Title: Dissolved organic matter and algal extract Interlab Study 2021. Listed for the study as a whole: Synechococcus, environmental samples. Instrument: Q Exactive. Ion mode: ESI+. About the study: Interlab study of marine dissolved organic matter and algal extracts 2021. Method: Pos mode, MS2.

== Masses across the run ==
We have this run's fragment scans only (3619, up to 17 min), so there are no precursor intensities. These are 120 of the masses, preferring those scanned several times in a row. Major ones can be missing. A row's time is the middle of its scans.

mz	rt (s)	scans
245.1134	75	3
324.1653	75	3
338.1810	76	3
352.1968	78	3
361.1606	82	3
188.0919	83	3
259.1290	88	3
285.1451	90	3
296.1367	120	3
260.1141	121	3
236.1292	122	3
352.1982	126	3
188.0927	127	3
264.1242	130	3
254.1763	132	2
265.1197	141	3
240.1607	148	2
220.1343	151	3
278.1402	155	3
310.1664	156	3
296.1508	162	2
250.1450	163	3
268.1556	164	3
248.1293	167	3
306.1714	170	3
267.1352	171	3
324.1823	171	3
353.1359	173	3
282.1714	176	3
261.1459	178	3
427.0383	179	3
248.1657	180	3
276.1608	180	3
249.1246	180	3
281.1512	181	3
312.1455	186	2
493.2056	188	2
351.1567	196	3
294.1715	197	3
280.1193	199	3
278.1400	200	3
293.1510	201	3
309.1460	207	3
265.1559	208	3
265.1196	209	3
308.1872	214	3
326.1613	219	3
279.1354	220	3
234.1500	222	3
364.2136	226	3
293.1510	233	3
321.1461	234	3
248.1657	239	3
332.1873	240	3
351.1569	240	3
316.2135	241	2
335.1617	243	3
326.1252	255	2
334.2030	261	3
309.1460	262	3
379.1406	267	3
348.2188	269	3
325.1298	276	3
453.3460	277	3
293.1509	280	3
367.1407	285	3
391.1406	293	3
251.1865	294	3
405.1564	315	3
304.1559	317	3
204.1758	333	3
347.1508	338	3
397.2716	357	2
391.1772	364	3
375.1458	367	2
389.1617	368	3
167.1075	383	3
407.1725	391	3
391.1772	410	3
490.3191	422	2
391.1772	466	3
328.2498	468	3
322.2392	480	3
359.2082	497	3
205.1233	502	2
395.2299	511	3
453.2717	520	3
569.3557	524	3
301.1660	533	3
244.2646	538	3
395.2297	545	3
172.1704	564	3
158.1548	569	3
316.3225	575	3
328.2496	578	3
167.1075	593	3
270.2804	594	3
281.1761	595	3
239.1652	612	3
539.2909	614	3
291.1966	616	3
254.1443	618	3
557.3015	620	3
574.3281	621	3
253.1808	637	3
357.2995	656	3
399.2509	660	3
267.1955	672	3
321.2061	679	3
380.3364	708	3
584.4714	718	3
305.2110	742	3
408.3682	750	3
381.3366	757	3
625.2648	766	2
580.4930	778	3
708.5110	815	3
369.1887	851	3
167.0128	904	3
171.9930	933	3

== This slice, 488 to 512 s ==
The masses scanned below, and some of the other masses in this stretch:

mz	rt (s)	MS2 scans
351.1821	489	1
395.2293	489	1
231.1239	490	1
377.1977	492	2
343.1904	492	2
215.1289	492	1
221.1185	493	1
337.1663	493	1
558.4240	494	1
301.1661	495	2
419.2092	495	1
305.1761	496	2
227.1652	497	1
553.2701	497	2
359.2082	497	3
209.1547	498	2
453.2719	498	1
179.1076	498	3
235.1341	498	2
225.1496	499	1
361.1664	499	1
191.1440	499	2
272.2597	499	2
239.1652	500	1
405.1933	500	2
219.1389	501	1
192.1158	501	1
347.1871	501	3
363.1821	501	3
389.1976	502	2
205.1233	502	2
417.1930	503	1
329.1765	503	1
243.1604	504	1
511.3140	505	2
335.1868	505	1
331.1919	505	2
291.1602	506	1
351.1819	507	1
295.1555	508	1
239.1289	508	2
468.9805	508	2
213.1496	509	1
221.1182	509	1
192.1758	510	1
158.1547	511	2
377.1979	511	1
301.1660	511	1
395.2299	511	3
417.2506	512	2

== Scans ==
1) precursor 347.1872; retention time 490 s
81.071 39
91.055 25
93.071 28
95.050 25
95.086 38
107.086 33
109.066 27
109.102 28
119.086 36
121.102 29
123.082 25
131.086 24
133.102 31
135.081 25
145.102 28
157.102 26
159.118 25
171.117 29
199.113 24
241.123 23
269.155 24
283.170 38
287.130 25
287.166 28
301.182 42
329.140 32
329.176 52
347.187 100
Ion formula C20H27O5+; adduct and structure open. (p = 0.99).
Annotated peaks: m/z 347.187 C20H27O5+ precursor | m/z 329.176 C20H25O4+ | m/z 301.182 C19H25O3+ | m/z 287.166 C18H23O3+ | m/z 287.130 C17H19O4+ | m/z 283.170 C19H23O2+ | m/z 269.155 C18H21O2+ | m/z 241.123 C16H17O2+ | m/z 199.113 C14H15O+ | m/z 171.117 C13H15+ | m/z 159.118 C12H15+ | m/z 157.102 C12H13+ | m/z 145.102 C11H13+ | m/z 131.086 C10H11+ | m/z 119.086 C9H11+ | m/z 109.102 C8H13+ | m/z 109.066 C7H9O+ | m/z 107.086 C8H11+ | m/z 95.086 C7H11+ | m/z 95.050 C6H7O+ | m/z 93.071 C7H9+ | m/z 91.055 C7H7+ | m/z 81.071 C6H9+

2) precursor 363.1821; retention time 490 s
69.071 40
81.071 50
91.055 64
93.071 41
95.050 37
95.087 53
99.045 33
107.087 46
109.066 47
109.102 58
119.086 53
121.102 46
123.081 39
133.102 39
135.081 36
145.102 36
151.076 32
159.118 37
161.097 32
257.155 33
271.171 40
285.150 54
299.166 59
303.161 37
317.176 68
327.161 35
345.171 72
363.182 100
Ion C20H27O6+, likely [M+H]+ of C20H26O6; structure open. (p = 0.83).
Annotated peaks: m/z 363.182 C20H27O6+ precursor | m/z 345.171 C20H25O5+ | m/z 327.161 C20H23O4+ | m/z 317.176 C19H25O4+ | m/z 303.161 C18H23O4+ | m/z 299.166 C19H23O3+ | m/z 285.150 C18H21O3+ | m/z 271.171 C18H23O2+ | m/z 257.155 C17H21O2+ | m/z 161.097 C11H13O+ | m/z 159.118 C12H15+ | m/z 151.076 C9H11O2+ | m/z 145.102 C11H13+ | m/z 119.086 C9H11+ | m/z 109.102 C8H13+ | m/z 109.066 C7H9O+ | m/z 107.087 C8H11+ | m/z 99.045 C5H7O2+ | m/z 95.087 C7H11+ | m/z 95.050 C6H7O+ | m/z 93.071 C7H9+ | m/z 91.055 C7H7+ | m/z 81.071 C6H9+ | m/z 69.071 C5H9+

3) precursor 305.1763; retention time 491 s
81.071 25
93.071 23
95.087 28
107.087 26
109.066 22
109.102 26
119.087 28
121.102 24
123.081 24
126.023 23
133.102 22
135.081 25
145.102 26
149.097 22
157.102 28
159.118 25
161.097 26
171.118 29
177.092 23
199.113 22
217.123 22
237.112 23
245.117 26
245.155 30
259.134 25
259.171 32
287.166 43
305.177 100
Level 3: related to the [M+H]+ ion of parthenolide, C=C1C(=O)OC2C1CCC(C)=CCCC1(C)OC21, with +C3H4O (+56.0262 Da). That gives C18H24O4 ([M+H]+). The formula is firmer than the structure.
Annotated peaks: m/z 305.177 C18H25O4+ precursor | m/z 287.166 C18H23O3+ | m/z 259.171 C17H23O2+ | m/z 259.134 C16H19O3+ | m/z 245.155 C16H21O2+ | m/z 217.123 C14H17O2+ | m/z 199.113 C14H15O+ | m/z 177.092 C11H13O2+ | m/z 171.118 C13H15+ | m/z 161.097 C11H13O+ | m/z 159.118 C12H15+ | m/z 157.102 C12H13+ | m/z 149.097 C10H13O+ | m/z 145.102 C11H13+ | m/z 119.087 C9H11+ | m/z 109.102 C8H13+ | m/z 109.066 C7H9O+ | m/z 107.087 C8H11+ | m/z 95.087 C7H11+ | m/z 93.071 C7H9+ | m/z 81.071 C6H9+

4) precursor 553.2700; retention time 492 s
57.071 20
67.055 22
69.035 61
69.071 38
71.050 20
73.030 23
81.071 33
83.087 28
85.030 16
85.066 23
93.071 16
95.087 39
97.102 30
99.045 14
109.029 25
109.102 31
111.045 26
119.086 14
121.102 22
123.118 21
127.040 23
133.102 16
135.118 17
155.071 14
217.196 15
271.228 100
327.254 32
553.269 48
Low-mass fragments fit 135.118 C10H15+, 127.040 C6H7O3+, 123.118 C9H15+, 119.086 C9H11+, 111.045 C6H7O2+, 109.102 C8H13+, 109.029 C6H5O2+, 99.045 C5H7O2+, 97.102 C7H13+, 95.087 C7H11+, 93.071 C7H9+, 85.066 C5H9O+, 85.030 C4H5O2+, 83.087 C6H11+, 81.071 C6H9+, 73.030 C3H5O2+, 71.050 C4H7O+, 69.071 C5H9+, 69.035 C4H5O+, 67.055 C5H7+, 57.071 C4H9+. Tentative formulas, best first: C25H45O11S+, score 0.09.

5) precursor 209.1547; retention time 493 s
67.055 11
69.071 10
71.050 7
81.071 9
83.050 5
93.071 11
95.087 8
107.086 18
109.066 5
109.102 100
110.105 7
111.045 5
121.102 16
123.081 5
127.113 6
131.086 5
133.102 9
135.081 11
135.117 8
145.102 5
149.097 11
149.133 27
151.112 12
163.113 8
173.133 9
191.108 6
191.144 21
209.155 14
Ion formula C13H21O2+; adduct and structure open. (p = 1.00).
Annotated peaks: m/z 209.155 C13H21O2+ precursor | m/z 191.144 C13H19O+ | m/z 173.133 C13H17+ | m/z 163.113 C11H15O+ | m/z 151.112 C10H15O+ | m/z 149.133 C11H17+ | m/z 149.097 C10H13O+ | m/z 145.102 C11H13+ | m/z 135.117 C10H15+ | m/z 131.086 C10H11+ | m/z 127.113 C8H15O+ | m/z 111.045 C6H7O2+ | m/z 109.102 C8H13+ | m/z 109.066 C7H9O+ | m/z 107.086 C8H11+ | m/z 95.087 C7H11+ | m/z 93.071 C7H9+ | m/z 83.050 C5H7O+ | m/z 81.071 C6H9+ | m/z 71.050 C4H7O+ | m/z 69.071 C5H9+ | m/z 67.055 C5H7+

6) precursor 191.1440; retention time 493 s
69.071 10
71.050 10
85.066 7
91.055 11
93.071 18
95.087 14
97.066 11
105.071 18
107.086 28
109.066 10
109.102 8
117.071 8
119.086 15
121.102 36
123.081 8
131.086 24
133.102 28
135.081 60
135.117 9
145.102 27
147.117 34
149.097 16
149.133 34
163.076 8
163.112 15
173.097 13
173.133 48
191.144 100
Ion formula C13H19O+; adduct and structure open. (p = 1.00).
Annotated peaks: m/z 191.144 C13H19O+ precursor | m/z 173.133 C13H17+ | m/z 163.112 C11H15O+ | m/z 149.133 C11H17+ | m/z 149.097 C10H13O+ | m/z 147.117 C11H15+ | m/z 145.102 C11H13+ | m/z 135.117 C10H15+ | m/z 131.086 C10H11+ | m/z 119.086 C9H11+ | m/z 117.071 C9H9+ | m/z 109.102 C8H13+ | m/z 109.066 C7H9O+ | m/z 107.086 C8H11+ | m/z 105.071 C8H9+ | m/z 97.066 C6H9O+ | m/z 95.087 C7H11+ | m/z 93.071 C7H9+ | m/z 91.055 C7H7+ | m/z 85.066 C5H9O+ | m/z 71.050 C4H7O+ | m/z 69.071 C5H9+

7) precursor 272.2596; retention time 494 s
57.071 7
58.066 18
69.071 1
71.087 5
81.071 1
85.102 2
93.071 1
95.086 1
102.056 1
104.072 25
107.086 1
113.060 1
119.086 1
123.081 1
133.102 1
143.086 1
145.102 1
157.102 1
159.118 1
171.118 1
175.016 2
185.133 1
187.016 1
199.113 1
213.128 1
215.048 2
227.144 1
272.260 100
Likely 2-(Dodecyldimethylammonio)acetate, CCCCCCCCCCCC[N+](C)(C)CC(=O)[O-] or a close isomer (C16H33NO2, [M+H]+). (p = 0.80). Class: Carboxylic acids and derivatives.
Annotated peaks: m/z 272.260 C16H34NO2+ precursor | m/z 104.072 C4H10NO2+ | m/z 85.102 C6H13+ | m/z 71.087 C5H11+ | m/z 58.066 C3H8N+ | m/z 57.071 C4H9+

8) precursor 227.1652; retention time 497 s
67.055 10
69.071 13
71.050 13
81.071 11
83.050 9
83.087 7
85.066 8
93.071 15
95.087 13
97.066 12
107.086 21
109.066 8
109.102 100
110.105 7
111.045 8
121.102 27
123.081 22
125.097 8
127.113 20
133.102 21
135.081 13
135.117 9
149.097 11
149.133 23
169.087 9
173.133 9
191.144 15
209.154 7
Ion C13H23O3+, likely [M+H]+ of C13H22O3; structure open. (p = 0.88).
Annotated peaks: m/z 209.154 C13H21O2+ | m/z 191.144 C13H19O+ | m/z 173.133 C13H17+ | m/z 169.087 C9H13O3+ | m/z 149.133 C11H17+ | m/z 149.097 C10H13O+ | m/z 135.117 C10H15+ | m/z 127.113 C8H15O+ | m/z 125.097 C8H13O+ | m/z 111.045 C6H7O2+ | m/z 109.102 C8H13+ | m/z 109.066 C7H9O+ | m/z 107.086 C8H11+ | m/z 97.066 C6H9O+ | m/z 95.087 C7H11+ | m/z 93.071 C7H9+ | m/z 85.066 C5H9O+ | m/z 83.087 C6H11+ | m/z 83.050 C5H7O+ | m/z 81.071 C6H9+ | m/z 71.050 C4H7O+ | m/z 69.071 C5H9+ | m/z 67.055 C5H7+

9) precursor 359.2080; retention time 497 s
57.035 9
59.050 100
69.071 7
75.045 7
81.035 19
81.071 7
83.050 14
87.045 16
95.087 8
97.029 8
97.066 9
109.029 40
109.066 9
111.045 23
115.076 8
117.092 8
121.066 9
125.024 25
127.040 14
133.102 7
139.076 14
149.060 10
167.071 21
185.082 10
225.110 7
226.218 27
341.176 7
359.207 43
Ion C18H31O7+, likely [M+H]+ of C18H30O7; structure open. (p = 0.78).
Annotated peaks: m/z 359.207 C18H31O7+ precursor | m/z 185.082 C9H13O4+ | m/z 167.071 C9H11O3+ | m/z 149.060 C9H9O2+ | m/z 139.076 C8H11O2+ | m/z 127.040 C6H7O3+ | m/z 125.024 C6H5O3+ | m/z 121.066 C8H9O+ | m/z 117.092 C6H13O2+ | m/z 115.076 C6H11O2+ | m/z 111.045 C6H7O2+ | m/z 109.066 C7H9O+ | m/z 109.029 C6H5O2+ | m/z 97.066 C6H9O+ | m/z 97.029 C5H5O2+ | m/z 95.087 C7H11+ | m/z 87.045 C4H7O2+ | m/z 83.050 C5H7O+ | m/z 81.071 C6H9+ | m/z 81.035 C5H5O+ | m/z 75.045 C3H7O2+ | m/z 69.071 C5H9+ | m/z 59.050 C3H7O+ | m/z 57.035 C3H5O+

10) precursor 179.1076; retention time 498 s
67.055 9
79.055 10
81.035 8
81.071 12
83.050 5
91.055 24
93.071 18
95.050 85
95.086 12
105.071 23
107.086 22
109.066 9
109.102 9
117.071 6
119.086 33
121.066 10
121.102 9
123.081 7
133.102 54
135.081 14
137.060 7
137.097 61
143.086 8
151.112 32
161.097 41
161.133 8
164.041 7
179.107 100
Ion formula C11H15O2+; adduct and structure open. (p = 1.00).
Annotated peaks: m/z 179.107 C11H15O2+ precursor | m/z 161.097 C11H13O+ | m/z 151.112 C10H15O+ | m/z 143.086 C11H11+ | m/z 137.097 C9H13O+ | m/z 137.060 C8H9O2+ | m/z 121.066 C8H9O+ | m/z 119.086 C9H11+ | m/z 117.071 C9H9+ | m/z 109.102 C8H13+ | m/z 109.066 C7H9O+ | m/z 107.086 C8H11+ | m/z 105.071 C8H9+ | m/z 95.086 C7H11+ | m/z 95.050 C6H7O+ | m/z 93.071 C7H9+ | m/z 91.055 C7H7+ | m/z 83.050 C5H7O+ | m/z 81.071 C6H9+ | m/z 81.035 C5H5O+ | m/z 79.055 C6H7+ | m/z 67.055 C5H7+

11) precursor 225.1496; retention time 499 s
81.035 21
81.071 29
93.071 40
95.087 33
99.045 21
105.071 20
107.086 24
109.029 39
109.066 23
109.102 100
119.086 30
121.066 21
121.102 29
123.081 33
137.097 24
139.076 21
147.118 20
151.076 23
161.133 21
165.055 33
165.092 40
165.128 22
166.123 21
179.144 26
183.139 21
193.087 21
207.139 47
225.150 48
Ion formula C13H21O3+; adduct and structure open. (p = 1.00).
Annotated peaks: m/z 225.150 C13H21O3+ precursor | m/z 207.139 C13H19O2+ | m/z 183.139 C11H19O2+ | m/z 179.144 C12H19O+ | m/z 165.128 C11H17O+ | m/z 165.092 C10H13O2+ | m/z 161.133 C12H17+ | m/z 151.076 C9H11O2+ | m/z 147.118 C11H15+ | m/z 139.076 C8H11O2+ | m/z 137.097 C9H13O+ | m/z 121.066 C8H9O+ | m/z 119.086 C9H11+ | m/z 109.102 C8H13+ | m/z 109.066 C7H9O+ | m/z 109.029 C6H5O2+ | m/z 107.086 C8H11+ | m/z 105.071 C8H9+ | m/z 99.045 C5H7O2+ | m/z 95.087 C7H11+ | m/z 93.071 C7H9+ | m/z 81.071 C6H9+ | m/z 81.035 C5H5O+

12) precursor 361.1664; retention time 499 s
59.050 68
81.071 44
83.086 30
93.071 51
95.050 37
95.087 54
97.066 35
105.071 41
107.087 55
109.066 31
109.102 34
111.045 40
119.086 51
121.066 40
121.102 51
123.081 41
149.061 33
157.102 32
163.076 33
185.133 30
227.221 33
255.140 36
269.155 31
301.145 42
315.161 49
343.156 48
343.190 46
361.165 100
Ion formula C20H25O6+; adduct and structure open. (p = 1.00).
Annotated peaks: m/z 361.165 C20H25O6+ precursor | m/z 343.156 C20H23O5+ | m/z 315.161 C19H23O4+ | m/z 301.145 C18H21O4+ | m/z 269.155 C18H21O2+ | m/z 255.140 C17H19O2+ | m/z 185.133 C14H17+ | m/z 163.076 C10H11O2+ | m/z 157.102 C12H13+ | m/z 149.061 C9H9O2+ | m/z 121.066 C8H9O+ | m/z 119.086 C9H11+ | m/z 111.045 C6H7O2+ | m/z 109.102 C8H13+ | m/z 109.066 C7H9O+ | m/z 107.087 C8H11+ | m/z 105.071 C8H9+ | m/z 97.066 C6H9O+ | m/z 95.087 C7H11+ | m/z 95.050 C6H7O+ | m/z 93.071 C7H9+ | m/z 83.086 C6H11+ | m/z 81.071 C6H9+ | m/z 59.050 C3H7O+

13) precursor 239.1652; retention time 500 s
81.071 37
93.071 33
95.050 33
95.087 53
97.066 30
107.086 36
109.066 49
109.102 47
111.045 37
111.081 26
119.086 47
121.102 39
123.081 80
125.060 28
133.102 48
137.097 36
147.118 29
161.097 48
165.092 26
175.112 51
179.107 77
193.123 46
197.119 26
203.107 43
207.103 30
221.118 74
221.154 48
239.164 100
Ion formula C14H23O3+; adduct and structure open. (p = 0.99).
Annotated peaks: m/z 239.164 C14H23O3+ precursor | m/z 197.119 C11H17O3+ | m/z 193.123 C12H17O2+ | m/z 179.107 C11H15O2+ | m/z 175.112 C12H15O+ | m/z 165.092 C10H13O2+ | m/z 161.097 C11H13O+ | m/z 147.118 C11H15+ | m/z 137.097 C9H13O+ | m/z 125.060 C7H9O2+ | m/z 119.086 C9H11+ | m/z 111.081 C7H11O+ | m/z 111.045 C6H7O2+ | m/z 109.102 C8H13+ | m/z 109.066 C7H9O+ | m/z 107.086 C8H11+ | m/z 97.066 C6H9O+ | m/z 95.087 C7H11+ | m/z 95.050 C6H7O+ | m/z 93.071 C7H9+ | m/z 81.071 C6H9+

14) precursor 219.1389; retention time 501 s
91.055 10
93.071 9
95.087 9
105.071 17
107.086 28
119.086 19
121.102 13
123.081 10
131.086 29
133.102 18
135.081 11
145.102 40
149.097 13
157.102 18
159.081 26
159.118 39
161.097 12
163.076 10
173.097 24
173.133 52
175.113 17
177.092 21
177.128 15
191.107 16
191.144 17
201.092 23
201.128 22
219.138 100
Ion formula C14H19O2+; adduct and structure open. (p = 1.00).
Annotated peaks: m/z 219.138 C14H19O2+ precursor | m/z 201.128 C14H17O+ | m/z 191.144 C13H19O+ | m/z 177.128 C12H17O+ | m/z 177.092 C11H13O2+ | m/z 175.113 C12H15O+ | m/z 173.133 C13H17+ | m/z 173.097 C12H13O+ | m/z 163.076 C10H11O2+ | m/z 161.097 C11H13O+ | m/z 159.118 C12H15+ | m/z 159.081 C11H11O+ | m/z 157.102 C12H13+ | m/z 149.097 C10H13O+ | m/z 145.102 C11H13+ | m/z 131.086 C10H11+ | m/z 119.086 C9H11+ | m/z 107.086 C8H11+ | m/z 105.071 C8H9+ | m/z 95.087 C7H11+ | m/z 93.071 C7H9+ | m/z 91.055 C7H7+

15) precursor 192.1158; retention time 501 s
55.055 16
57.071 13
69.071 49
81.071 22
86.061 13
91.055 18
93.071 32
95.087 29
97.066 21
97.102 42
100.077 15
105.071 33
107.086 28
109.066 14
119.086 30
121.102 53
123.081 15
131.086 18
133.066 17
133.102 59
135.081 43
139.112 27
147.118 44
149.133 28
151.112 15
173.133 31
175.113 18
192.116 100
Low-mass fragments fit 147.118 C11H15+, 131.086 C10H11+, 119.086 C9H11+, 109.066 C7H9O+, 107.086 C8H11+, 105.071 C8H9+, 100.077 C5H10NO+, 97.102 C7H13+, 97.066 C6H9O+, 95.087 C7H11+, 93.071 C7H9+, 91.055 C7H7+, 86.061 C4H8NO+, 81.071 C6H9+, 69.071 C5H9+, 57.071 C4H9+, 55.055 C4H7+. Commonly read as 91.055 (benzyl or tropylium), though other structures fit.

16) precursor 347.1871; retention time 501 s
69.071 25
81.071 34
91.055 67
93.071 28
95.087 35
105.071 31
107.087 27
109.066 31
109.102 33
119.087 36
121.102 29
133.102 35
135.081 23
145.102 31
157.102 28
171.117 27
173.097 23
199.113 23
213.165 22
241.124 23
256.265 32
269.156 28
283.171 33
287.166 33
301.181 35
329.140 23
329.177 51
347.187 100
Ion formula C20H27O5+; adduct and structure open. (p = 0.99).
Annotated peaks: m/z 347.187 C20H27O5+ precursor | m/z 329.177 C20H25O4+ | m/z 301.181 C19H25O3+ | m/z 287.166 C18H23O3+ | m/z 283.171 C19H23O2+ | m/z 269.156 C18H21O2+ | m/z 241.124 C16H17O2+ | m/z 213.165 C16H21+ | m/z 199.113 C14H15O+ | m/z 173.097 C12H13O+ | m/z 171.117 C13H15+ | m/z 157.102 C12H13+ | m/z 145.102 C11H13+ | m/z 119.087 C9H11+ | m/z 109.102 C8H13+ | m/z 109.066 C7H9O+ | m/z 107.087 C8H11+ | m/z 105.071 C8H9+ | m/z 95.087 C7H11+ | m/z 93.071 C7H9+ | m/z 91.055 C7H7+ | m/z 81.071 C6H9+ | m/z 69.071 C5H9+

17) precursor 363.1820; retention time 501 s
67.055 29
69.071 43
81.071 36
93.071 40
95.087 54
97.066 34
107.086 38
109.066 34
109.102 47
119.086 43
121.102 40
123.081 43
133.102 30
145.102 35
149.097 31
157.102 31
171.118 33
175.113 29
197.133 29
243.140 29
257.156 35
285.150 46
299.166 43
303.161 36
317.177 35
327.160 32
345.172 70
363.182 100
Ion C20H27O6+, likely [M+H]+ of C20H26O6; structure open. (p = 0.84).
Annotated peaks: m/z 363.182 C20H27O6+ precursor | m/z 345.172 C20H25O5+ | m/z 327.160 C20H23O4+ | m/z 317.177 C19H25O4+ | m/z 303.161 C18H23O4+ | m/z 299.166 C19H23O3+ | m/z 285.150 C18H21O3+ | m/z 257.156 C17H21O2+ | m/z 243.140 C16H19O2+ | m/z 197.133 C15H17+ | m/z 175.113 C12H15O+ | m/z 171.118 C13H15+ | m/z 157.102 C12H13+ | m/z 149.097 C10H13O+ | m/z 145.102 C11H13+ | m/z 119.086 C9H11+ | m/z 109.102 C8H13+ | m/z 109.066 C7H9O+ | m/z 107.086 C8H11+ | m/z 97.066 C6H9O+ | m/z 95.087 C7H11+ | m/z 93.071 C7H9+ | m/z 81.071 C6H9+ | m/z 69.071 C5H9+ | m/z 67.055 C5H7+

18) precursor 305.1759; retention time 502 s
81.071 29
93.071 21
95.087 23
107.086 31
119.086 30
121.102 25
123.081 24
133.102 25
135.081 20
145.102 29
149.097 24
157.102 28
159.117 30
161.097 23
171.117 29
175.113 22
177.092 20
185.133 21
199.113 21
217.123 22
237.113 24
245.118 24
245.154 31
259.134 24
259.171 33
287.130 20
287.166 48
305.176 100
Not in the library, but it fragments like parthenolide (C=C1C(=O)OC2C1CCC(C)=CCCC1(C)OC21) offset by +56.0262 = +C3H4O. Formula C18H24O4, [M+H]+. Treat the relationship as a lead only.
Annotated peaks: m/z 305.176 C18H25O4+ precursor | m/z 287.166 C18H23O3+ | m/z 259.171 C17H23O2+ | m/z 259.134 C16H19O3+ | m/z 245.154 C16H21O2+ | m/z 245.118 C15H17O3+ | m/z 217.123 C14H17O2+ | m/z 199.113 C14H15O+ | m/z 185.133 C14H17+ | m/z 177.092 C11H13O2+ | m/z 175.113 C12H15O+ | m/z 171.117 C13H15+ | m/z 161.097 C11H13O+ | m/z 159.117 C12H15+ | m/z 157.102 C12H13+ | m/z 149.097 C10H13O+ | m/z 145.102 C11H13+ | m/z 119.086 C9H11+ | m/z 107.086 C8H11+ | m/z 95.087 C7H11+ | m/z 93.071 C7H9+ | m/z 81.071 C6H9+

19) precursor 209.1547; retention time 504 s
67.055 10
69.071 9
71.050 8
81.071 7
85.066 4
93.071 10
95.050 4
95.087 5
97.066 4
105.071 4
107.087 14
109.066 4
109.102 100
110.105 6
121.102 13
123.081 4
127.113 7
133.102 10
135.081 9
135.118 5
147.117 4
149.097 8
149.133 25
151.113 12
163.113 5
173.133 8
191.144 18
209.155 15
Ion formula C13H21O2+; adduct and structure open. (p = 1.00).
Annotated peaks: m/z 209.155 C13H21O2+ precursor | m/z 191.144 C13H19O+ | m/z 173.133 C13H17+ | m/z 163.113 C11H15O+ | m/z 151.113 C10H15O+ | m/z 149.133 C11H17+ | m/z 149.097 C10H13O+ | m/z 135.118 C10H15+ | m/z 127.113 C8H15O+ | m/z 109.102 C8H13+ | m/z 107.087 C8H11+ | m/z 97.066 C6H9O+ | m/z 95.087 C7H11+ | m/z 95.050 C6H7O+ | m/z 93.071 C7H9+ | m/z 81.071 C6H9+ | m/z 71.050 C4H7O+ | m/z 69.071 C5H9+ | m/z 67.055 C5H7+

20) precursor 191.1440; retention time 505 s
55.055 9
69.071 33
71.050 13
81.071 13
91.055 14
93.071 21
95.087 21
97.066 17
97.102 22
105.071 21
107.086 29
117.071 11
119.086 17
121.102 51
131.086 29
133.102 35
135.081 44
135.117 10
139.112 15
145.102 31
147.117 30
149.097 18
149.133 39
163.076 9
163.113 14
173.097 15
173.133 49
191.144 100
Ion formula C13H19O+; adduct and structure open. (p = 1.00).
Annotated peaks: m/z 191.144 C13H19O+ precursor | m/z 173.133 C13H17+ | m/z 163.113 C11H15O+ | m/z 149.133 C11H17+ | m/z 149.097 C10H13O+ | m/z 147.117 C11H15+ | m/z 145.102 C11H13+ | m/z 139.112 C9H15O+ | m/z 135.117 C10H15+ | m/z 131.086 C10H11+ | m/z 119.086 C9H11+ | m/z 117.071 C9H9+ | m/z 107.086 C8H11+ | m/z 105.071 C8H9+ | m/z 97.102 C7H13+ | m/z 97.066 C6H9O+ | m/z 95.087 C7H11+ | m/z 93.071 C7H9+ | m/z 91.055 C7H7+ | m/z 81.071 C6H9+ | m/z 71.050 C4H7O+ | m/z 69.071 C5H9+ | m/z 55.055 C4H7+

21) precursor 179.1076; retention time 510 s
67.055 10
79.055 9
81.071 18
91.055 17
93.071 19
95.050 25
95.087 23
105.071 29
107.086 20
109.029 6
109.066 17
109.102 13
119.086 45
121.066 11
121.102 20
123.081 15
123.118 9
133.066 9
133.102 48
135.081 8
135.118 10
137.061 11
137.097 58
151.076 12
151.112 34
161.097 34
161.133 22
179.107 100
Ion formula C11H15O2+; adduct and structure open. (p = 1.00).
Annotated peaks: m/z 179.107 C11H15O2+ precursor | m/z 161.097 C11H13O+ | m/z 151.112 C10H15O+ | m/z 151.076 C9H11O2+ | m/z 137.097 C9H13O+ | m/z 137.061 C8H9O2+ | m/z 135.118 C10H15+ | m/z 133.066 C9H9O+ | m/z 123.118 C9H15+ | m/z 121.066 C8H9O+ | m/z 119.086 C9H11+ | m/z 109.102 C8H13+ | m/z 109.066 C7H9O+ | m/z 109.029 C6H5O2+ | m/z 107.086 C8H11+ | m/z 105.071 C8H9+ | m/z 95.087 C7H11+ | m/z 95.050 C6H7O+ | m/z 93.071 C7H9+ | m/z 91.055 C7H7+ | m/z 81.071 C6H9+ | m/z 79.055 C6H7+ | m/z 67.055 C5H7+

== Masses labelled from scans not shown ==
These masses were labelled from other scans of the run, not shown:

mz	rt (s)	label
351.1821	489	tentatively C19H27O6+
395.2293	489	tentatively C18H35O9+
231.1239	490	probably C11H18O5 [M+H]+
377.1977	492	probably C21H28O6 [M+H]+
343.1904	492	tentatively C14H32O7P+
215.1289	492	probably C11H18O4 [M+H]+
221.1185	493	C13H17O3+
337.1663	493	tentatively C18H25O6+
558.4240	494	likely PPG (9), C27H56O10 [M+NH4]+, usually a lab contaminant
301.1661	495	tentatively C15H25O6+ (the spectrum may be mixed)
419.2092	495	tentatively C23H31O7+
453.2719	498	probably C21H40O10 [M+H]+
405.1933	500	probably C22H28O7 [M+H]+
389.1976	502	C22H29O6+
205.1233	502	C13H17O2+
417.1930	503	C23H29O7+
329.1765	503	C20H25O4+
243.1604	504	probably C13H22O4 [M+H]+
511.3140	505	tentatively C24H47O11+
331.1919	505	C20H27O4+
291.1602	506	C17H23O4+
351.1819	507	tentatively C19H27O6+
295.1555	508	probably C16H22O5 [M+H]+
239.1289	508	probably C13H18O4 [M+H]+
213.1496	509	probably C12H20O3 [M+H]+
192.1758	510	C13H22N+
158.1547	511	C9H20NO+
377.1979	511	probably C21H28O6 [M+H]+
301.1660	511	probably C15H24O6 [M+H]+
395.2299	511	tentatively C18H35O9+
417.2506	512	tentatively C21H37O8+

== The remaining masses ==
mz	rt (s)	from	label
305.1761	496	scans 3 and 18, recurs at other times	probably C18H24O4 [M+H]+ (perhaps background, or a peak's tail)
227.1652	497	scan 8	probably C13H22O3 [M+H]+
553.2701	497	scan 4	not assigned
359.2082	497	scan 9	probably C18H30O7 [M+H]+
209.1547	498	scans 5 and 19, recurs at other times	C13H21O2+ (perhaps background, or a peak's tail)
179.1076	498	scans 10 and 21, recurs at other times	C11H15O2+ (perhaps background, or a peak's tail)
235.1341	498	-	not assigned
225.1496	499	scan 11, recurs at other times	C13H21O3+ (perhaps background, or a peak's tail)
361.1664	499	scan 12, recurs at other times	C20H25O6+ (perhaps background, or a peak's tail)
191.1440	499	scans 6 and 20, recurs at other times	C13H19O+ (perhaps background, or a peak's tail)
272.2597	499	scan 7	likely 2-(Dodecyldimethylammonio)acetate or an isomer, C16H33NO2 [M+H]+, usually a lab contaminant
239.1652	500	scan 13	C14H23O3+
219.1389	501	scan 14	C14H19O2+
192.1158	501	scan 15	not assigned
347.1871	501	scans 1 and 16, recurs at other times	C20H27O5+ (perhaps background, or a peak's tail)
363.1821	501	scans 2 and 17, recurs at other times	probably C20H26O6 [M+H]+ (perhaps background, or a peak's tail)
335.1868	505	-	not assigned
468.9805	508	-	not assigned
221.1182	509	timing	probably [M+H-H2O]+ of the molecule that gives 239.1289 (C13H18O4)

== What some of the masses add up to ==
- At 508 s, 2 masses probably come from one molecule, C13H18O4: 239.1289 [M+H]+ and 221.1182 [M+H-H2O]+.